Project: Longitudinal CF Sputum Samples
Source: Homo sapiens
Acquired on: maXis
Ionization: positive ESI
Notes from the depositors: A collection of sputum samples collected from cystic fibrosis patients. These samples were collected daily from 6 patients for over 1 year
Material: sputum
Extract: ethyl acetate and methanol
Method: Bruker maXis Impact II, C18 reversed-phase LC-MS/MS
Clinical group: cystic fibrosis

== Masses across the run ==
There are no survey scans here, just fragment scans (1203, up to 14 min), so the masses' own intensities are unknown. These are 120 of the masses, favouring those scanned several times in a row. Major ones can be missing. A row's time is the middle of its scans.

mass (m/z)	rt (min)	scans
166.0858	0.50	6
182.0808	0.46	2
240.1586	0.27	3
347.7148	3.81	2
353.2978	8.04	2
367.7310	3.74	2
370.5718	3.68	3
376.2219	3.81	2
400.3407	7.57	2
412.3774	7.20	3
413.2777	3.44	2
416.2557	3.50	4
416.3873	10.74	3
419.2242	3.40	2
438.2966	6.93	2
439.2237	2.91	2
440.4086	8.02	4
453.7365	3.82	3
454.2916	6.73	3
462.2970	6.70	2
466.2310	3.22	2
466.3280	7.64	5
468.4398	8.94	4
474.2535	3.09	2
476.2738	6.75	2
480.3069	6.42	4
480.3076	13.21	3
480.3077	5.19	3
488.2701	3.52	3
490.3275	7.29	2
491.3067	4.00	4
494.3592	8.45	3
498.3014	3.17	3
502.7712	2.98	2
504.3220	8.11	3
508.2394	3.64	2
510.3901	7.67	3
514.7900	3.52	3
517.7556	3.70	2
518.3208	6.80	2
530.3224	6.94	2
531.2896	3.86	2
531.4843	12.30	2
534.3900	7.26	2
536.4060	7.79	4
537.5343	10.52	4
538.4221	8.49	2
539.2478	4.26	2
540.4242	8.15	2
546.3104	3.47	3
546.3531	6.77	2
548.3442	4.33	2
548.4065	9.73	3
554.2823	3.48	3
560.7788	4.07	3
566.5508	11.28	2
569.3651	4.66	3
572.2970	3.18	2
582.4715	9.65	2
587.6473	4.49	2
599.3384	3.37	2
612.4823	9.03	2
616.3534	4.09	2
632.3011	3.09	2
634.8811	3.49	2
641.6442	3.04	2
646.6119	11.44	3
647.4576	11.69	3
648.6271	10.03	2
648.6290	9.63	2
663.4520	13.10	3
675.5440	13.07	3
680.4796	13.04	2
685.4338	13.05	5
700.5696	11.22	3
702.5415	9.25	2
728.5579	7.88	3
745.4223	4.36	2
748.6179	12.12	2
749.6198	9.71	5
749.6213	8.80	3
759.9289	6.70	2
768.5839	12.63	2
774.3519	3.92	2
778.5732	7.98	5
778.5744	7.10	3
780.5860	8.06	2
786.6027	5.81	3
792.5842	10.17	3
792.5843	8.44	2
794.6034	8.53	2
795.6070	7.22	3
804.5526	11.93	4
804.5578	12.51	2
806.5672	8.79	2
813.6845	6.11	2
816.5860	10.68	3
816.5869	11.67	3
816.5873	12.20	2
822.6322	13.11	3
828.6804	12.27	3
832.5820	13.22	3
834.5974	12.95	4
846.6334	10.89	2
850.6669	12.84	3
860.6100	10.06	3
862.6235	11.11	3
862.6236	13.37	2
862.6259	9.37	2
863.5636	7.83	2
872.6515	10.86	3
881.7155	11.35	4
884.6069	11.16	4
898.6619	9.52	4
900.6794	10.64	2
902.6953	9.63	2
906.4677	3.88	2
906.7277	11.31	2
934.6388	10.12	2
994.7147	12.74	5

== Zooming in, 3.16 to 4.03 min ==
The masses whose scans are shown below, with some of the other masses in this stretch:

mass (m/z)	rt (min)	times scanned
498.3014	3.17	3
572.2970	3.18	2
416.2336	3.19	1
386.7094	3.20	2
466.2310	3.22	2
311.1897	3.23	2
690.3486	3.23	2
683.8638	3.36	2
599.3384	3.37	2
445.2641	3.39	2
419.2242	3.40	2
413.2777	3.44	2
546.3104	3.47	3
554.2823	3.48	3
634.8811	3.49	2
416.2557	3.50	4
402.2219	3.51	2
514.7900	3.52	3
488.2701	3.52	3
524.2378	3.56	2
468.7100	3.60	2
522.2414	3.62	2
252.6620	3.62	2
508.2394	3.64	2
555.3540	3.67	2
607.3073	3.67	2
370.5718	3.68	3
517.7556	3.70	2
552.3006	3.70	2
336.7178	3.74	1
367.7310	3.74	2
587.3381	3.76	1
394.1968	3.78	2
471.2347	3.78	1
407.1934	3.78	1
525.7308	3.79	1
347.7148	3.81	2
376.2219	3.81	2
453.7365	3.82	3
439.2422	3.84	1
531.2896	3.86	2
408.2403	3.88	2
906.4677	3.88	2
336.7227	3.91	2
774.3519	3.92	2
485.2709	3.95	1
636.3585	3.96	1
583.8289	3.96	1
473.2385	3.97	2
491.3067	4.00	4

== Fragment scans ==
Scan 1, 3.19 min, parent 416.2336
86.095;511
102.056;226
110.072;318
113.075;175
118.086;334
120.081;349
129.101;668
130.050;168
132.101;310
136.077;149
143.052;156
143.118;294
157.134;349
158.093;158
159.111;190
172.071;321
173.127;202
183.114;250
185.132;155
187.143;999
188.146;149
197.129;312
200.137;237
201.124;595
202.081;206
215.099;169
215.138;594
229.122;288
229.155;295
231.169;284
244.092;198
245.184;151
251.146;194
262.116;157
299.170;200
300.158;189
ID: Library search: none. Formula: undetermined. Small ions: 157.134 C8H17N2O+, 143.118 C7H15N2O+, 130.050 C5H8NO3+, 120.081 C8H10N+, 118.086 C5H12NO2+, 102.056 C4H8NO2+.

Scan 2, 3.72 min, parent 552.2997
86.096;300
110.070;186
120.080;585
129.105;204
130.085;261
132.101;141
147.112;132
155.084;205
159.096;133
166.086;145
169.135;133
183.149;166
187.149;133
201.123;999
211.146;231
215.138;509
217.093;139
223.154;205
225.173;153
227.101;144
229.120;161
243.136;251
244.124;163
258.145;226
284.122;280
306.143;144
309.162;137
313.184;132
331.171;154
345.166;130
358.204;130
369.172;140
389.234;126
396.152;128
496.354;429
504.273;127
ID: Tentative composition C26H42N5O8+. A better scan would help confirm this.
Peaks:
86.096 C5H12N+
110.070 C5H8N3+
120.080 C8H10N+
147.112 C6H15N2O2+
166.086 C9H12NO2+
183.149 C10H19N2O+
201.123 C9H17N2O3+
215.138 C10H19N2O3+
217.093 C7H13N4O4+
227.101 C8H13N5O3+•
229.120 C13H15N3O+•
243.136 C16H19O2+
244.124 C5H18N5O6+
258.145 C11H20N3O4+
284.122 C12H18N3O5+
306.143 C15H20N3O4+
345.166 C15H25N2O7+
389.234 C24H29N4O+

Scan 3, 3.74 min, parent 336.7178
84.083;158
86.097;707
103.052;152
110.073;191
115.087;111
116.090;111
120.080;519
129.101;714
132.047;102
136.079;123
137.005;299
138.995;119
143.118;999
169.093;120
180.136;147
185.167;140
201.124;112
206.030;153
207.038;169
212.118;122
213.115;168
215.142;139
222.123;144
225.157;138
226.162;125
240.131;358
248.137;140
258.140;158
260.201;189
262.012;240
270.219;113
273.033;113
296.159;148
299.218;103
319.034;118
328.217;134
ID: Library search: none. Formula: undetermined. Small ions: 120.080 C8H10N+.

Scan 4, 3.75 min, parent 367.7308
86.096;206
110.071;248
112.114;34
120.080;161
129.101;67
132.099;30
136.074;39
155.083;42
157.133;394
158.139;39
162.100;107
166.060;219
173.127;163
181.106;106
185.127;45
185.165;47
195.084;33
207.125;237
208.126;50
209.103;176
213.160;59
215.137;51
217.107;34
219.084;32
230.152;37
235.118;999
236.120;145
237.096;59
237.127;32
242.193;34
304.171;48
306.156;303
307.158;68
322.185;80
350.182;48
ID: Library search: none. Formula: undetermined. Small ions: 157.133 C8H17N2O+, 120.080 C8H10N+, 86.096 C5H12N+.

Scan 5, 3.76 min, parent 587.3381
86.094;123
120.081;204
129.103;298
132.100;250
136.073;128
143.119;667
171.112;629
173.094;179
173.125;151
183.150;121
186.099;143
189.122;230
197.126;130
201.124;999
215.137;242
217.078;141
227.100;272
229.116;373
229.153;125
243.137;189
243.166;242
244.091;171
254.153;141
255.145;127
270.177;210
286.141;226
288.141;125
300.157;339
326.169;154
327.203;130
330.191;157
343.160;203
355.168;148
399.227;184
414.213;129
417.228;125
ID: Tentative composition C26H47N6O9+.
Peaks:
120.081 C8H10N+
129.103 C6H13N2O+
171.112 C8H15N2O2+
173.094 C10H11N3+•
183.150 C10H19N2O+
197.126 C8H15N5O+•
229.116 C8H15N5O3+•
229.153 C11H21N2O3+
243.137 C16H19O2+
254.153 C17H20NO+
255.145 C11H19N4O3+
270.177 C8H24N5O5+
288.141 C11H20N4O5+•
326.169 C15H24N3O5+
330.191 C16H28NO6+
343.160 C14H23N4O6+
399.227 C23H31N2O4+
414.213 C20H32NO8+
Structure candidates for C26H46N6O9 [M+H]+, most likely first:
CCC(C)C(NC(=O)C(CC(=O)O)NC(=O)C(CC(C)C)NC(=O)CN)C(=O)NC(CC(C)C)C(=O)NCC(=O)O (in silico), p=0.05
CCC(C)C(N)C(=O)NC(CC(C)C)C(=O)NC(C(=O)NC(C)C(=O)NCC(=O)NC(CC(=O)O)C(=O)O)C(C)C, p=0.03
CC(C)CC(NC(=O)CNC(=O)C(CC(=O)O)NC(=O)C(CC(C)C)NC(=O)C(NC(=O)C(C)N)C(C)C)C(=O)O (in silico), p=0.03
not listed, p=0.89

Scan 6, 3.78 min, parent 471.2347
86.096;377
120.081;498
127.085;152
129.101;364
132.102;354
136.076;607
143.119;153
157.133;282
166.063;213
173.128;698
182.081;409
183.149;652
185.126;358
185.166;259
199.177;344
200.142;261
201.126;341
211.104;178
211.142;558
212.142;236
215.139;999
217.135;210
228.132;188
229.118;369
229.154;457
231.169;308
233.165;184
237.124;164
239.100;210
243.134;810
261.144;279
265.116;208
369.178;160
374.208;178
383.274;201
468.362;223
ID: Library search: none. Formula: undetermined. Small ions: 157.133 C8H17N2O+, 136.076 C8H10NO+, 132.102 C6H14NO2+, 120.081 C8H10N+, 86.096 C5H12N+.

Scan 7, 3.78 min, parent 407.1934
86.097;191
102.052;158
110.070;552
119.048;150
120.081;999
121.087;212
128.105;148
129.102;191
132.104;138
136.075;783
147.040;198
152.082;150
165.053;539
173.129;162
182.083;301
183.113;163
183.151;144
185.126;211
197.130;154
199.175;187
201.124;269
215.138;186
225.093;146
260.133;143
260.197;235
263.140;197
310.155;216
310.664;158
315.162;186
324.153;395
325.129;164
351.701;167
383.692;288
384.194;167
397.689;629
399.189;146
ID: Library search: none. Formula: undetermined. Small ions: 129.102 C6H13N2O+, 120.081 C8H10N+.

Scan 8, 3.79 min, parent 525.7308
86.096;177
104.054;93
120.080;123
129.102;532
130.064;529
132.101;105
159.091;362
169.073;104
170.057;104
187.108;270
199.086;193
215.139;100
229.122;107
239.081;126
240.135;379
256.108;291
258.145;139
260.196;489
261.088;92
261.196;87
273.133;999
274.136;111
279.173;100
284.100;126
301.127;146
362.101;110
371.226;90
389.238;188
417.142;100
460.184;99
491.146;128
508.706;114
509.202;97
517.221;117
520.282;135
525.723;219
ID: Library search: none. Formula: undetermined. Small ions: 159.091 C10H11N2+, 129.102 C6H13N2O+, 120.080 C8H10N+, 86.096 C5H12N+.

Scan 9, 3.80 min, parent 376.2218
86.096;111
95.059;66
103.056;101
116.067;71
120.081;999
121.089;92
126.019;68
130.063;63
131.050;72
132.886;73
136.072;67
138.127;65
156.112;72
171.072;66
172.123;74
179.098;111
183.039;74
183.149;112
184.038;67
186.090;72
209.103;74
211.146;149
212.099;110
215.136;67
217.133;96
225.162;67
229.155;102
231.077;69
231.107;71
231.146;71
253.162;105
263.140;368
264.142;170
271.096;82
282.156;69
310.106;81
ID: Ion C20H30N3O4+, likely [M+H]+ of C20H29N3O4; structure open.
Peaks:
86.096 C5H12N+
120.081 C8H10N+
131.050 C9H7O+
136.072 C3H10N3O3+
138.127 C9H16N+
156.112 C7H14N3O+
183.039 C7H7N2O4+
183.149 C10H19N2O+
184.038 C11H6NO2+
186.090 C12H12NO+
217.133 C13H17N2O+
229.155 C11H21N2O3+
231.077 C12H11N2O3+
263.140 C17H17N3+•
Structure candidates for C20H29N3O4 [M+H]+, most likely first:
Phe-Pro-Ile, CCC(C)C(NC(=O)C1CCCN1C(=O)C(N)Cc1ccccc1)C(=O)O, p=0.07
Leu-Phe-Pro, CC(C)CC(N)C(=O)NC(Cc1ccccc1)C(=O)N1CCCC1C(=O)O, p=0.06
Ile-Phe-Pro, CCC(C)C(N)C(=O)NC(Cc1ccccc1)C(=O)N1CCCC1C(=O)O, p=0.03
not listed, p=0.84

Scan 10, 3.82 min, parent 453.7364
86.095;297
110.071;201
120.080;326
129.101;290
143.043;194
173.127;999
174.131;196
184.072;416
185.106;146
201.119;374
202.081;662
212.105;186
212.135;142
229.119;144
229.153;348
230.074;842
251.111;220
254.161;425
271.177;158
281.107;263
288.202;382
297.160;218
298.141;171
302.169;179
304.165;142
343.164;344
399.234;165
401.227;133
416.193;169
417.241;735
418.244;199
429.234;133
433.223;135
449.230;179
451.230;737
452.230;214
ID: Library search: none. Formula: undetermined. Small ions: 120.080 C8H10N+, 110.071 C5H8N3+.

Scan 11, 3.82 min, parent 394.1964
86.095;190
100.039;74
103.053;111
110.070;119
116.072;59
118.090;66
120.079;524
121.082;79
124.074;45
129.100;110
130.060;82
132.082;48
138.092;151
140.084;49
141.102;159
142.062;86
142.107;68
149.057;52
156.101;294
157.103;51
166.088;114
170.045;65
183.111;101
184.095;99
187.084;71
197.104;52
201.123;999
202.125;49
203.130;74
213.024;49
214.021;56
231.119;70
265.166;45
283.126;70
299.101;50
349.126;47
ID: Tentatively Asp-Leu-Phe, CC(C)CC(NC(=O)C(N)CC(=O)O)C(=O)NC(Cc1ccccc1)C(=O)O or a related isomer (C19H27N3O6, [M+H]+). Likely class: Polypeptides.
Peaks:
86.095 C5H12N+
100.039 C4H6NO2+
110.070 C5H8N3+
124.074 C7H10NO+
130.060 C4H8N3O2+
138.092 C8H12NO+
141.102 C7H13N2O+
156.101 C8H14NO2+
170.045 C7H8NO4+
184.095 C9H14NO3+
201.123 C9H17N2O3+
299.101 C16H15N2O4+
Structure candidates for C19H27N3O6 [M+H]+, most likely first:
Asp-Leu-Phe, CC(C)CC(NC(=O)C(N)CC(=O)O)C(=O)NC(Cc1ccccc1)C(=O)O, p=0.23
Asp-Ile-Phe, CCC(C)C(NC(=O)C(N)CC(=O)O)C(=O)NC(Cc1ccccc1)C(=O)O, p=0.09
not listed, p=0.68

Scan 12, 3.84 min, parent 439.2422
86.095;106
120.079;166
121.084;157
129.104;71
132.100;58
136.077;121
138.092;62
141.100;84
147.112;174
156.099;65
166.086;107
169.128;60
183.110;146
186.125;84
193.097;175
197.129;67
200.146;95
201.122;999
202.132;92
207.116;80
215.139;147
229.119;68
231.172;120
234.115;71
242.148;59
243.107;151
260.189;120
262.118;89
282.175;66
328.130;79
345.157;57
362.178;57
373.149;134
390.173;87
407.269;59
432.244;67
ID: Tentative composition C22H35N2O7+. A better scan would help confirm this.
Peaks:
147.112 C6H15N2O2+
166.086 C9H12NO2+
193.097 C10H13N2O2+
197.129 C10H17N2O2+
201.122 C9H17N2O3+
207.116 C16H15+
215.139 C10H19N2O3+

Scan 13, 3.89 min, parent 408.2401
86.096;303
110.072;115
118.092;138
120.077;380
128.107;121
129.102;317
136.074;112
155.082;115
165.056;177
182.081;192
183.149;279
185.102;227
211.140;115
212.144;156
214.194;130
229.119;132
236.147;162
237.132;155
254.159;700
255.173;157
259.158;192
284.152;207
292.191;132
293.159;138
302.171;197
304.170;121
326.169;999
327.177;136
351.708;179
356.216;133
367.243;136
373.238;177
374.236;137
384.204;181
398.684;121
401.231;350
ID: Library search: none. Formula: undetermined. Small ions: 128.107 C7H14NO+, 86.096 C5H12N+.

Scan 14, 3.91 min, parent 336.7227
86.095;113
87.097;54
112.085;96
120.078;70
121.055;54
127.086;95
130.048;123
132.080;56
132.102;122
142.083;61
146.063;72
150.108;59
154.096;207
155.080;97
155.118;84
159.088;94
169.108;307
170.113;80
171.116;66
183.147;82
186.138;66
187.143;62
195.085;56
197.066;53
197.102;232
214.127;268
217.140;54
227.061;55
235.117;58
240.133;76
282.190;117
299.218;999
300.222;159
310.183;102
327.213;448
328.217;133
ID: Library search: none. Formula: undetermined. Small ions: 132.102 C6H14NO2+, 132.080 C9H10N+.

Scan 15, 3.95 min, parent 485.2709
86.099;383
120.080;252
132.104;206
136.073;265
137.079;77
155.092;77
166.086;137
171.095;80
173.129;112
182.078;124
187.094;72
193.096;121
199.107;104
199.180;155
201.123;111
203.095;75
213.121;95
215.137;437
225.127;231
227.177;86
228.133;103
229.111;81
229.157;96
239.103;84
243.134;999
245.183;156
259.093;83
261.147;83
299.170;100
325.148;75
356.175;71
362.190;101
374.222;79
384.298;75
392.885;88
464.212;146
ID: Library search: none. Formula: undetermined. Small ions: 155.092 C6H11N4O+, 120.080 C8H10N+.

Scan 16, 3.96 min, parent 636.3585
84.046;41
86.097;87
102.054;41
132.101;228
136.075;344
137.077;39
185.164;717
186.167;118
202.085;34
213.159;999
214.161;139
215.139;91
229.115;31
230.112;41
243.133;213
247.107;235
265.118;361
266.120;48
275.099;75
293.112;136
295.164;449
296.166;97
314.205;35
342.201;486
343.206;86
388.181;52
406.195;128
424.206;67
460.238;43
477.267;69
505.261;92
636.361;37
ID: Ion C31H50N5O9+, likely [M+H]+ of C31H49N5O9; structure open.
Peaks:
86.097 C5H12N+
102.054 C4H8NO2+
132.101 C6H14NO2+
136.075 C8H10NO+
185.164 C10H21N2O+
213.159 C11H21N2O2+
215.139 C10H19N2O3+
230.112 C9H16N3O4+
243.133 C11H19N2O4+
247.107 C13H15N2O3+
265.118 C13H17N2O4+
293.112 C14H17N2O5+
295.164 C15H23N2O4+
342.201 C16H28N3O5+
388.181 C15H26N5O7+
406.195 C20H28N3O6+
424.206 C20H30N3O7+
460.238 C19H34N5O8+
477.267 C24H37N4O6+
636.361 precursor

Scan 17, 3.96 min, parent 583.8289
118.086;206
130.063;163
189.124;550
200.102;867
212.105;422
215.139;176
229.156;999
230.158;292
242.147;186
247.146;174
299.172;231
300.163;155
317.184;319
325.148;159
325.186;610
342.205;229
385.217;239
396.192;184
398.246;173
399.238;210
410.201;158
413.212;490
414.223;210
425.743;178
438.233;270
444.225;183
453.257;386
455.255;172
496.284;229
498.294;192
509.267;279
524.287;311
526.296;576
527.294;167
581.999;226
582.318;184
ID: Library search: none. Formula: undetermined. Small ions: 118.086 C5H12NO2+.

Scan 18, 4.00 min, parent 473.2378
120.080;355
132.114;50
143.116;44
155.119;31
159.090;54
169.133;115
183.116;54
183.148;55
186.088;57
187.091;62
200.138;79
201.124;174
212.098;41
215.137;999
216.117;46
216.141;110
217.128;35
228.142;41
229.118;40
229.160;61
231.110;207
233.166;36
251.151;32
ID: The ion is C24H33N4O6+.
Peaks:
120.080 C8H10N+
169.133 C9H17N2O+
183.116 C14H15+
183.148 C10H19N2O+
200.138 C9H18N3O2+
215.137 C10H19N2O3+
229.118 C10H17N2O4+

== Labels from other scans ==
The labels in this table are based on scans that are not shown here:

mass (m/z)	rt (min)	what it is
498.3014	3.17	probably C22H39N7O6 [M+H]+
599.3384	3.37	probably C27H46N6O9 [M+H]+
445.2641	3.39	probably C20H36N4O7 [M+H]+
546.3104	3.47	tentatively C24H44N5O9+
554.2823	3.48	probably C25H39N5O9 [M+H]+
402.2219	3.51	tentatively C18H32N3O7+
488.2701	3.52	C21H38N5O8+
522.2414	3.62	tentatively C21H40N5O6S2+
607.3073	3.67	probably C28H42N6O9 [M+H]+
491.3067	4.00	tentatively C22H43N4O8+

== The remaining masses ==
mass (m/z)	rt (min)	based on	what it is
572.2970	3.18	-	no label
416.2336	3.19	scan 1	no label
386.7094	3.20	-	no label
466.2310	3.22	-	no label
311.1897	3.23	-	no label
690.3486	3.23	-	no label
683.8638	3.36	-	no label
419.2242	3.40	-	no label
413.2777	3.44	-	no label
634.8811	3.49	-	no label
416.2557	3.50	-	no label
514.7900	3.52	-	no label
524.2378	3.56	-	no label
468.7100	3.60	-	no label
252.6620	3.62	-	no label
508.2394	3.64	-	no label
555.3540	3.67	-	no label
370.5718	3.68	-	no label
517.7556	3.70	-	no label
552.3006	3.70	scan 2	tentatively C26H42N5O8+
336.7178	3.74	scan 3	no label
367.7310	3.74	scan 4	no label
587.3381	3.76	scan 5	tentatively C26H47N6O9+
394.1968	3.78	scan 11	tentatively Asp-Leu-Phe or an isomer, C19H27N3O6 [M+H]+
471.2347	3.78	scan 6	no label
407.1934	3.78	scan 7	no label
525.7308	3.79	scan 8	no label
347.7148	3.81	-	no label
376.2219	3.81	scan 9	probably C20H29N3O4 [M+H]+
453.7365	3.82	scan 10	no label
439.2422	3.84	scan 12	tentatively C22H35N2O7+
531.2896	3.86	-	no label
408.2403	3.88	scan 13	no label
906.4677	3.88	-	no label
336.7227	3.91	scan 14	no label
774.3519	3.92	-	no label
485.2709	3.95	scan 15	no label
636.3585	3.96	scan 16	probably C31H49N5O9 [M+H]+
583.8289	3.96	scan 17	no label
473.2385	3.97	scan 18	C24H33N4O6+